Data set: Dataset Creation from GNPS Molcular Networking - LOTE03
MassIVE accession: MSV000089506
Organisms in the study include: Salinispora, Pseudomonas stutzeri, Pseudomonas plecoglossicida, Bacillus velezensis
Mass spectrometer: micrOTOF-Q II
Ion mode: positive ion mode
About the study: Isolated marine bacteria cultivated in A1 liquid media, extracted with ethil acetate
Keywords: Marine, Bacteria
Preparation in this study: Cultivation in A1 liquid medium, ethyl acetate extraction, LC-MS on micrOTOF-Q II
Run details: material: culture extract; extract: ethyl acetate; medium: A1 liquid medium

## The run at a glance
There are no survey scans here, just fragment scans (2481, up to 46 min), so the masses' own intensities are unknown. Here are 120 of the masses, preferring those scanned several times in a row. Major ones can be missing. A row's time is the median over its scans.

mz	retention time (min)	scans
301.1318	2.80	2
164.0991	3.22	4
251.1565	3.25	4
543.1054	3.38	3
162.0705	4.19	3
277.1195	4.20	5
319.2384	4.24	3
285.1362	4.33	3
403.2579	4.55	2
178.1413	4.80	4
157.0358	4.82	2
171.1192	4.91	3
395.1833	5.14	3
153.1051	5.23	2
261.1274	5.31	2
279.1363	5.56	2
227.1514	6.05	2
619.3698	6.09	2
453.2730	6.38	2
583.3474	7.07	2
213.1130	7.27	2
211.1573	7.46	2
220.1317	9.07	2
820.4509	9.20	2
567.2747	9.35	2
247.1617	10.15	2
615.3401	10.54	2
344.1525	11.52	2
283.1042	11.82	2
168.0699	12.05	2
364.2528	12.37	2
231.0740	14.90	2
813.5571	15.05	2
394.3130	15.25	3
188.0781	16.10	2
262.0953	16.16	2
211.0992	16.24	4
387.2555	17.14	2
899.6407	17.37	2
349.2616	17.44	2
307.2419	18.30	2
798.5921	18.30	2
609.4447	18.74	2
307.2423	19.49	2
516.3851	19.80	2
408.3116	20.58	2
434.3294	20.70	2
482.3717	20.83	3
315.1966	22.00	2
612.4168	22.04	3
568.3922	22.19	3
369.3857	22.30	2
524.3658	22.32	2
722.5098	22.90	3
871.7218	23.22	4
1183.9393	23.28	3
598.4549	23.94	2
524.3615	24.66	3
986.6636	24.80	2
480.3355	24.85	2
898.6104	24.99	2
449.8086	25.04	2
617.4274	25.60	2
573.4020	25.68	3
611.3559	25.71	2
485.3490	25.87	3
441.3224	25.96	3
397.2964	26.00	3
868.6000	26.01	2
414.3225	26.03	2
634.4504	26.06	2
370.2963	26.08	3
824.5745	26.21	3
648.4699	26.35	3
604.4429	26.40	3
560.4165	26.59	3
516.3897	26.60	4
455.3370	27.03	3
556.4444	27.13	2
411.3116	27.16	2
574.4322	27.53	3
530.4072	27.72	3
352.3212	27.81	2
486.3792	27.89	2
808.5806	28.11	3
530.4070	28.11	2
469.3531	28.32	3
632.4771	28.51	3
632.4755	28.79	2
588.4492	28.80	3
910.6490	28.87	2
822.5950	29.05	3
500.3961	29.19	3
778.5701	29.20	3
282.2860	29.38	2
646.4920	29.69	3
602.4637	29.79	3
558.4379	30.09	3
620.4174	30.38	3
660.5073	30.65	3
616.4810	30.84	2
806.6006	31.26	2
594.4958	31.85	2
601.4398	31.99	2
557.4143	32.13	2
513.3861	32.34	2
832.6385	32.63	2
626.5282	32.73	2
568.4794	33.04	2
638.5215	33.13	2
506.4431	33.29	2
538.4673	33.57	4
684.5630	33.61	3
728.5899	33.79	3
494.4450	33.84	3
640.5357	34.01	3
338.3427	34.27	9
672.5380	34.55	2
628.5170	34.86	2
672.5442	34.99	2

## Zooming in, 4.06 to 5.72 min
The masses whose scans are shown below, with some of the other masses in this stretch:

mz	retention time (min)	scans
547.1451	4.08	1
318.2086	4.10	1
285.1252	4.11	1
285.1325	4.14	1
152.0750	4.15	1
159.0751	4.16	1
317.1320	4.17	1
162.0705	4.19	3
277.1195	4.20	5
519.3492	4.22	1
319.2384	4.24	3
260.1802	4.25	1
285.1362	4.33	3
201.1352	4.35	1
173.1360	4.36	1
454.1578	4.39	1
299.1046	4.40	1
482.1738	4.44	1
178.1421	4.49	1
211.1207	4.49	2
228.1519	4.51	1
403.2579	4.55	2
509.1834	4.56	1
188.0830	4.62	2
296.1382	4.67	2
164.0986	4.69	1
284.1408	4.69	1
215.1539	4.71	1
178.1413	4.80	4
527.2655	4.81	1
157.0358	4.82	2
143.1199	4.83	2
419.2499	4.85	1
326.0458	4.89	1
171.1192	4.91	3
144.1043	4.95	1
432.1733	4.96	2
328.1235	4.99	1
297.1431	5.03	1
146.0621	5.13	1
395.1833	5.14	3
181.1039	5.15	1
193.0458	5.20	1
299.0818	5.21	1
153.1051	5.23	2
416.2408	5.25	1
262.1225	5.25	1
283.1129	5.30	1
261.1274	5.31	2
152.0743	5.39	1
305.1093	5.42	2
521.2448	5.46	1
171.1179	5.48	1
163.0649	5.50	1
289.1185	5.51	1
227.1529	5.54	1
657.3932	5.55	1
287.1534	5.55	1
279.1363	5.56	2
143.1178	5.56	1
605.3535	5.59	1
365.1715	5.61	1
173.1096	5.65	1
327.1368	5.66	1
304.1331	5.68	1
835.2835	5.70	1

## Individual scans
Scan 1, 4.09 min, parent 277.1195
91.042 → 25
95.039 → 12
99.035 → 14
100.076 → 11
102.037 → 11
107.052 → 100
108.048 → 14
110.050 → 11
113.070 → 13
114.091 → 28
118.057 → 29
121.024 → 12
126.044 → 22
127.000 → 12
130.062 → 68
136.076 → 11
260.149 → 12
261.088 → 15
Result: Best ion formula, uncertain: C14H17N2O4+. This scan alone may not settle the call.

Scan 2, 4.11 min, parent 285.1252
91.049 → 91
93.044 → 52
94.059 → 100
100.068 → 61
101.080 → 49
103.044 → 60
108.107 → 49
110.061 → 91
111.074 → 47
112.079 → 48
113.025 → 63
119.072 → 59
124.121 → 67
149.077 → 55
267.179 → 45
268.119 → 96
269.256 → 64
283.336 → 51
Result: Low-mass fragments fit 113.025 C5H5O3+, 101.080 C3H9N4+.

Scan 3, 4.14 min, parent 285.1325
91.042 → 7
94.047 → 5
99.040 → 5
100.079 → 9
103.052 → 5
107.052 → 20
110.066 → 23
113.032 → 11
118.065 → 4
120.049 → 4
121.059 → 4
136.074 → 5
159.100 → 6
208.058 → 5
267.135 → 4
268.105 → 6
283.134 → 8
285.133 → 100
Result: Best ion formula, uncertain: C15H17N4O2+. This scan alone may not settle the call.

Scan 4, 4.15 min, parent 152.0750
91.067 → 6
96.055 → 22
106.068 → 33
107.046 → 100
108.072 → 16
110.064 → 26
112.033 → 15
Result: Neutral losses: C2H2O to 110.064, CH2O2 to 106.068.

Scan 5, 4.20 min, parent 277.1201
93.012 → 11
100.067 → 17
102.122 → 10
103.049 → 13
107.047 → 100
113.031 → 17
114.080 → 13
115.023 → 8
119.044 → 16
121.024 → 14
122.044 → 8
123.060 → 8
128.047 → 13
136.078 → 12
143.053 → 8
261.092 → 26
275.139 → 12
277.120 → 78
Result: Tentatively cyclo(3-Hydroxy-Pro-Tyr), O=C1NC(Cc2ccc(O)cc2)C(=O)N2CC(O)CC12 or a related isomer (C14H16N2O4, [M+H]+). Likely class: Carboxylic acids and derivatives. This scan alone may not settle the call.
Peaks: m/z 103.049 C3H7N2O2+ (loss of C11H10O2); m/z 107.047 C2H7N2O3+ (loss of C12H10O); m/z 119.044 C3H7N2O3+ (loss of C11H10O); m/z 121.024 C2H5N2O4+ (loss of C12H12); m/z 122.044 C3H8NO4+ (loss of C11H9N); m/z 277.120 C14H17N2O4+ precursor
Ranked candidates for C14H16N2O4 [M+H]+: cyclo(3-Hydroxy-Pro-Tyr), O=C1NC(Cc2ccc(O)cc2)C(=O)N2CC(O)CC12 0.39; not listed 0.61

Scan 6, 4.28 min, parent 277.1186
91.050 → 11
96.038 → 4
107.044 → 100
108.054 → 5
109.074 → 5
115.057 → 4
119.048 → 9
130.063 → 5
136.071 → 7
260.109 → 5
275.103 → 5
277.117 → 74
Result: Ion C14H17N2O4+, likely [M+H]+ of C14H16N2O4; structure open.
Peaks: m/z 91.050 C2H7N2O2+ (loss of C12H10O2); m/z 107.044 C2H7N2O3+ (loss of C12H10O); m/z 119.048 C8H7O+ (loss of C6H10N2O3); m/z 277.117 C14H17N2O4+ precursor

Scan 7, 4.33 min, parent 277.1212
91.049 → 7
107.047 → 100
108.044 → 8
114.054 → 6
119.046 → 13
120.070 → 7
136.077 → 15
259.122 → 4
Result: Tentatively cyclo(3-Hydroxy-Pro-Tyr), O=C1NC(Cc2ccc(O)cc2)C(=O)N2CC(O)CC12 or a related isomer (C14H16N2O4, [M+H]+).
Peaks: m/z 91.049 C2H7N2O2+ (loss of C12H10O2); m/z 107.047 C2H7N2O3+ (loss of C12H10O); m/z 108.044 C6H6NO+ (loss of C8H11NO3); m/z 114.054 C5H8NO2+ (loss of C9H9NO2); m/z 119.046 C3H7N2O3+ (loss of C11H10O); m/z 136.077 C8H10NO+ (loss of C6H7NO3)
Ranked candidates for C14H16N2O4 [M+H]+: cyclo(3-Hydroxy-Pro-Tyr), O=C1NC(Cc2ccc(O)cc2)C(=O)N2CC(O)CC12 0.43; not listed 0.57

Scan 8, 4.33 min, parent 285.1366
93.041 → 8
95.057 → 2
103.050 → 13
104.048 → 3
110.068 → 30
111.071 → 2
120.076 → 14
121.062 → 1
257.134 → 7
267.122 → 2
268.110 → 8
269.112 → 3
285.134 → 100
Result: Best ion formula, uncertain: C15H17N4O2+.

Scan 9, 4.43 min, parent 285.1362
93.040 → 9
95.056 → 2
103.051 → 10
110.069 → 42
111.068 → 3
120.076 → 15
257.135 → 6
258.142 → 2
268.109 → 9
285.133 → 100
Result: Best ion formula, uncertain: C15H17N4O2+.

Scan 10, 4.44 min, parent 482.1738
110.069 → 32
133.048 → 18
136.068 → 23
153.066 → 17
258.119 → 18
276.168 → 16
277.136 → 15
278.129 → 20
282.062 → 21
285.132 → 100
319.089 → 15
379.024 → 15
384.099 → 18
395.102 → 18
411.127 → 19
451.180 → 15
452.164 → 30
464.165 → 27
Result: Neutral losses: H2O to 464.165, CH2O to 452.164.

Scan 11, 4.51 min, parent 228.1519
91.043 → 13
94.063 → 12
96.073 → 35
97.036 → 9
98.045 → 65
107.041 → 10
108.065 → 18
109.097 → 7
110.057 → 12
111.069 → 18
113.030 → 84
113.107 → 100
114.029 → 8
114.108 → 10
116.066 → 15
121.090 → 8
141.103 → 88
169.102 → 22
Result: Low-mass fragments fit 113.107 C6H13N2+.

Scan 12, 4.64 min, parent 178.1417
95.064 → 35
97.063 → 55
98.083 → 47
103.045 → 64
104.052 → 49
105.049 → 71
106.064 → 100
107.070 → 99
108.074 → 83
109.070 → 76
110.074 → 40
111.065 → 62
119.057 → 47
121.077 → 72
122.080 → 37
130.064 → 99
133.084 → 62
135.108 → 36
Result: Neutral losses: C2H7N to 133.084. Low-mass fragments fit 122.080 C4H12NO3+.

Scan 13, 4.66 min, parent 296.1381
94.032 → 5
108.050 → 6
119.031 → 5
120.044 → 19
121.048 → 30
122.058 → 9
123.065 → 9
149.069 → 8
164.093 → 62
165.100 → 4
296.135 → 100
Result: Ion C12H18N5O4+, likely [M+H]+ of C12H17N5O4; structure open.
Peaks: m/z 120.044 C7H6NO+ (loss of C5H12N4O3); m/z 164.093 C7H10N5+ (loss of C5H8O4); m/z 296.135 C12H18N5O4+ precursor

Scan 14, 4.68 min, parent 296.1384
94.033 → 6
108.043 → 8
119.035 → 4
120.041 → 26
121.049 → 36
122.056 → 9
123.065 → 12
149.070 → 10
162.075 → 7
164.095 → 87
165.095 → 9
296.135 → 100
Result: [M+H]+ of C12H17N5O4, probably N6,N6-Dimethyladenosine, CN(C)c1ncnc2c1ncn2C1OC(CO)C(O)C1O.
Peaks: m/z 121.049 C4H9O4+ (loss of C8H9N5); m/z 149.070 C8H9N2O+ (loss of C4H9N3O3); m/z 296.135 C12H18N5O4+ precursor
Ranked candidates for C12H17N5O4 [M+H]+: N6,N6-Dimethyladenosine, CN(C)c1ncnc2c1ncn2C1OC(CO)C(O)C1O 0.74; not listed 0.26

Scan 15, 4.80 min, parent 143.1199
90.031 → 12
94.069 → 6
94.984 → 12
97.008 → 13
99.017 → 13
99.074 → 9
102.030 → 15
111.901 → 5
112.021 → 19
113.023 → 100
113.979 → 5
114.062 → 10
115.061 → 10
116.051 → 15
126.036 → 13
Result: Best ion formula, uncertain: C7H15N2O+. This scan alone may not settle the call. Much of the strong signal is not assigned to this ion.

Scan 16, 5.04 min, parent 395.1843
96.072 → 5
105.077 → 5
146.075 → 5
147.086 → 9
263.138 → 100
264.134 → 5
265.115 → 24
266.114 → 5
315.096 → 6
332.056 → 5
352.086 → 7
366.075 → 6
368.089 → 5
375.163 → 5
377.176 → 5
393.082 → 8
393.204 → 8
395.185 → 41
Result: Ranked ion formulas (unconfirmed): C16H31N2O7S+ 0.11. Neutral losses: C5H8O4 to 263.138.

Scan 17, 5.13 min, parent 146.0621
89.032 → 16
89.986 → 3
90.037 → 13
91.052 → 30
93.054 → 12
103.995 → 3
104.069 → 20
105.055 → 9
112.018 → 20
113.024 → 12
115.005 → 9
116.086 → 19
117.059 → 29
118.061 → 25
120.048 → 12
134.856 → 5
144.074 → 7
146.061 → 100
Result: Best ion formula, uncertain: C9H8NO+. This scan alone may not settle the call. Much of the strong signal is not assigned to this ion.

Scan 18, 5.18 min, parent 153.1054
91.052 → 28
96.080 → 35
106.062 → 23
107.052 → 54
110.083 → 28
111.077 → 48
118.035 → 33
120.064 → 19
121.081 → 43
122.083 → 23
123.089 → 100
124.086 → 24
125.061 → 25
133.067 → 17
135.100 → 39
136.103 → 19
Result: Unassigned.

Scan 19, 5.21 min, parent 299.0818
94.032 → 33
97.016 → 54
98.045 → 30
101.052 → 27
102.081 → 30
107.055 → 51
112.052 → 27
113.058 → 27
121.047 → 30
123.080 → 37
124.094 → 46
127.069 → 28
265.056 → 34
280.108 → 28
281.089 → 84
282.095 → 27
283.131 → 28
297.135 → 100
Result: Best ion formula, uncertain: C14H16KN2O3+. Another ion of the same compound would help confirm this. Much of the strong signal is not assigned to this ion.

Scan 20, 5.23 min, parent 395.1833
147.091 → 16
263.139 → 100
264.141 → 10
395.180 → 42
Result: Ranked ion formulas (unconfirmed): C19H27N2O7+ 0.25. Neutral losses: C5H8O4 to 263.139.

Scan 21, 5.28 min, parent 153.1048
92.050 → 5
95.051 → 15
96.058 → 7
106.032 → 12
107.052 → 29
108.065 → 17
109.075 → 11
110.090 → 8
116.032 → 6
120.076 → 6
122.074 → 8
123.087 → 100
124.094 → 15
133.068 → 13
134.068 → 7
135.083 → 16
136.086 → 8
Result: Best ion formula, uncertain: C8H13N2O+. This scan alone may not settle the call. Much of the strong signal is not assigned to this ion.

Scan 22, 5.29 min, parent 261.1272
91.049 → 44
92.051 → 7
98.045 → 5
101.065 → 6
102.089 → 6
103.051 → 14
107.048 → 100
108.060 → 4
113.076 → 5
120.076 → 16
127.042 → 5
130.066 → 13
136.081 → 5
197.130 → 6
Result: Tentatively cyclo(tyrosyl-prolyl), O=C1NC(Cc2ccc(O)cc2)C(=O)N2CCCC12 or a related isomer (C14H16N2O3, [M+H]+).
Peaks: m/z 91.049 C2H7N2O2+ (loss of C12H10O); m/z 103.051 C3H7N2O2+ (loss of C11H10O); m/z 107.048 C7H7O+ (loss of C7H10N2O2); m/z 130.066 C9H8N+ (loss of C5H9NO3)

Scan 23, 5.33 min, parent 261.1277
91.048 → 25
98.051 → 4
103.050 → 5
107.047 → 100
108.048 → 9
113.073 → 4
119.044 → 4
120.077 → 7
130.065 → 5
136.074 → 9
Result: [M+H]+ of C14H16N2O3; probably cyclo(tyrosyl-prolyl), O=C1NC(Cc2ccc(O)cc2)C(=O)N2CCCC12 or a near isomer.
Peaks: m/z 103.050 C3H7N2O2+ (loss of C11H10O); m/z 107.047 C2H7N2O3+ (loss of C12H10); m/z 119.044 C3H7N2O3+ (loss of C11H10); m/z 130.065 C9H8N+ (loss of C5H9NO3); m/z 136.074 C8H10NO+ (loss of C6H7NO2)

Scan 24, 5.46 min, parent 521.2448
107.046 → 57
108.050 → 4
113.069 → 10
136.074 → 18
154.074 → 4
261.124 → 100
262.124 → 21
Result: Composition C28H33N4O6+; not identified further. Likely class: Carboxylic acids and derivatives.
Peaks: m/z 107.046 C2H7N2O3+; m/z 113.069 C5H9N2O+; m/z 261.124 C14H17N2O3+; m/z 262.124 C18H16NO+

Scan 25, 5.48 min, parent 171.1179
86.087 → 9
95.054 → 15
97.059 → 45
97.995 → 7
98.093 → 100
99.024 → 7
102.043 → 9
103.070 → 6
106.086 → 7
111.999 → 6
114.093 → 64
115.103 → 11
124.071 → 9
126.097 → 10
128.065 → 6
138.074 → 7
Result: No confident match or formula.

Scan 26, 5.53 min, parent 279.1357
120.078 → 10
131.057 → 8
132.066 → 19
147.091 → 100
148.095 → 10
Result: [M+H]+ of C14H18N2O4, probably alpha-ribazole, Cc1cc2ncn(C3OC(CO)C(O)C3O)c2cc1C.
Peaks: m/z 132.066 C5H10NO3+ (loss of C9H9NO); m/z 147.091 C9H11N2+ (loss of C5H8O4)
Ranked candidates for C14H18N2O4 [M+H]+: alpha-ribazole, Cc1cc2ncn(C3OC(CO)C(O)C3O)c2cc1C 0.81; not listed 0.19

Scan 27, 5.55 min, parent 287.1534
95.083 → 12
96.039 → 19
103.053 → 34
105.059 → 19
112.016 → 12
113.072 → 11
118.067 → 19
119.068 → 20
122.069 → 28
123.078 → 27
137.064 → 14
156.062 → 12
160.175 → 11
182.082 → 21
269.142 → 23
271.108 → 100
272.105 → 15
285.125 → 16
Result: Neutral losses: H2O to 269.142. Low-mass fragments fit 113.072 C5H9N2O+.

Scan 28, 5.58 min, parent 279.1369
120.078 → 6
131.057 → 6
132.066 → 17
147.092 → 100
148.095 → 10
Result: [M+H]+ of C14H18N2O4, probably alpha-ribazole, Cc1cc2ncn(C3OC(CO)C(O)C3O)c2cc1C. Likely class: Nucleoside and nucleotide analogues.
Peaks: m/z 132.066 C5H10NO3+ (loss of C9H9NO); m/z 147.092 C9H11N2+ (loss of C5H8O4)
Ranked candidates for C14H18N2O4 [M+H]+: alpha-ribazole, Cc1cc2ncn(C3OC(CO)C(O)C3O)c2cc1C 0.81; not listed 0.19

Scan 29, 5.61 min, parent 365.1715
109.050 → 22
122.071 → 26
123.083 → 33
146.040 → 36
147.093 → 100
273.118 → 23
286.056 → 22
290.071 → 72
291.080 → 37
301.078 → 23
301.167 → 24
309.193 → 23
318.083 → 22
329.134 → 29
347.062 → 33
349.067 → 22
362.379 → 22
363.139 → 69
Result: Not annotated.

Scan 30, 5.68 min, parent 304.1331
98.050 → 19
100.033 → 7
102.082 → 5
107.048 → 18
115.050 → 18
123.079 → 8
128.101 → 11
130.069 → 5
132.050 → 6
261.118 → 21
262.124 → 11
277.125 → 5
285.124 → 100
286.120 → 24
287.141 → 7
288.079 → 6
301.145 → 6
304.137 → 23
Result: Neutral losses: H2O to 286.120, C2H2O to 262.124, C6H8O6 to 128.101.

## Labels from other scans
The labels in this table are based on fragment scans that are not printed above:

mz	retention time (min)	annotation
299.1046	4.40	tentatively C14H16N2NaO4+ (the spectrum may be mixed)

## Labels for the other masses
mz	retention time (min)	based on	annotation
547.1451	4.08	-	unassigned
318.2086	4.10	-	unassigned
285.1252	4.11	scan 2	unassigned
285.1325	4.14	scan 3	tentatively C15H17N4O2+
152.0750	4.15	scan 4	unassigned
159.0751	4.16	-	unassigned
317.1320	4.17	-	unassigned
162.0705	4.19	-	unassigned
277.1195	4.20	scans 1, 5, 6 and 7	tentatively cyclo(3-Hydroxy-Pro-Tyr) or an isomer, C14H16N2O4 [M+H]+
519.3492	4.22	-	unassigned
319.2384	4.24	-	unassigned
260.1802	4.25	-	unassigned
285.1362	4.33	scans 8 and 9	tentatively C15H17N4O2+
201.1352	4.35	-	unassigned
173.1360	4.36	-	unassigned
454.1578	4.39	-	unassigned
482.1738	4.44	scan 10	unassigned
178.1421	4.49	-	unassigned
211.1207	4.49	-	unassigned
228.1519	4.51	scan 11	unassigned
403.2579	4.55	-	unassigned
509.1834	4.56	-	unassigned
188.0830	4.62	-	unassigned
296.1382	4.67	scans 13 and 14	likely N6,N6-Dimethyladenosine, C12H17N5O4 [M+H]+
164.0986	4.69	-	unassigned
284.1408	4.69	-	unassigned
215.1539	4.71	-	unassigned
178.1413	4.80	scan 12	unassigned
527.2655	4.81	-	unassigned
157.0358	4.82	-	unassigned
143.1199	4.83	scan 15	tentatively C7H15N2O+ (the spectrum may be mixed)
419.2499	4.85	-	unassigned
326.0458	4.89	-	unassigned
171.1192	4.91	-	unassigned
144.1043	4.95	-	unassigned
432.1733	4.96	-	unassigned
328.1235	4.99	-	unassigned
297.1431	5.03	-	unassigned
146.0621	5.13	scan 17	tentatively C9H8NO+ (the spectrum may be mixed)
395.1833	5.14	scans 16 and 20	unassigned
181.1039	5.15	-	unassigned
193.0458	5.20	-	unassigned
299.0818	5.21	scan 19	tentatively C14H16KN2O3+ (the spectrum may be mixed)
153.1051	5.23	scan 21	tentatively C8H13N2O+ (the spectrum may be mixed)
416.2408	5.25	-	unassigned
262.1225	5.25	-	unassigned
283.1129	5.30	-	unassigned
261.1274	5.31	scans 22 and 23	likely cyclo(tyrosyl-prolyl) or an isomer, C14H16N2O3 [M+H]+
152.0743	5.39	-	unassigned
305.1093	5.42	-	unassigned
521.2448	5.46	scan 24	C28H33N4O6+
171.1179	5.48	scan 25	unassigned
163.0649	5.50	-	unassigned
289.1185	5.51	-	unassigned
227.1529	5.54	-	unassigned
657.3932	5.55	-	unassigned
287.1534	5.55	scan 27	unassigned
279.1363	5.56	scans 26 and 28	likely alpha-ribazole, C14H18N2O4 [M+H]+
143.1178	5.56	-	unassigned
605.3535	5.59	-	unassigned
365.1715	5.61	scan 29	unassigned
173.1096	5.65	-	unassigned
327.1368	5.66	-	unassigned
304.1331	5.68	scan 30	unassigned
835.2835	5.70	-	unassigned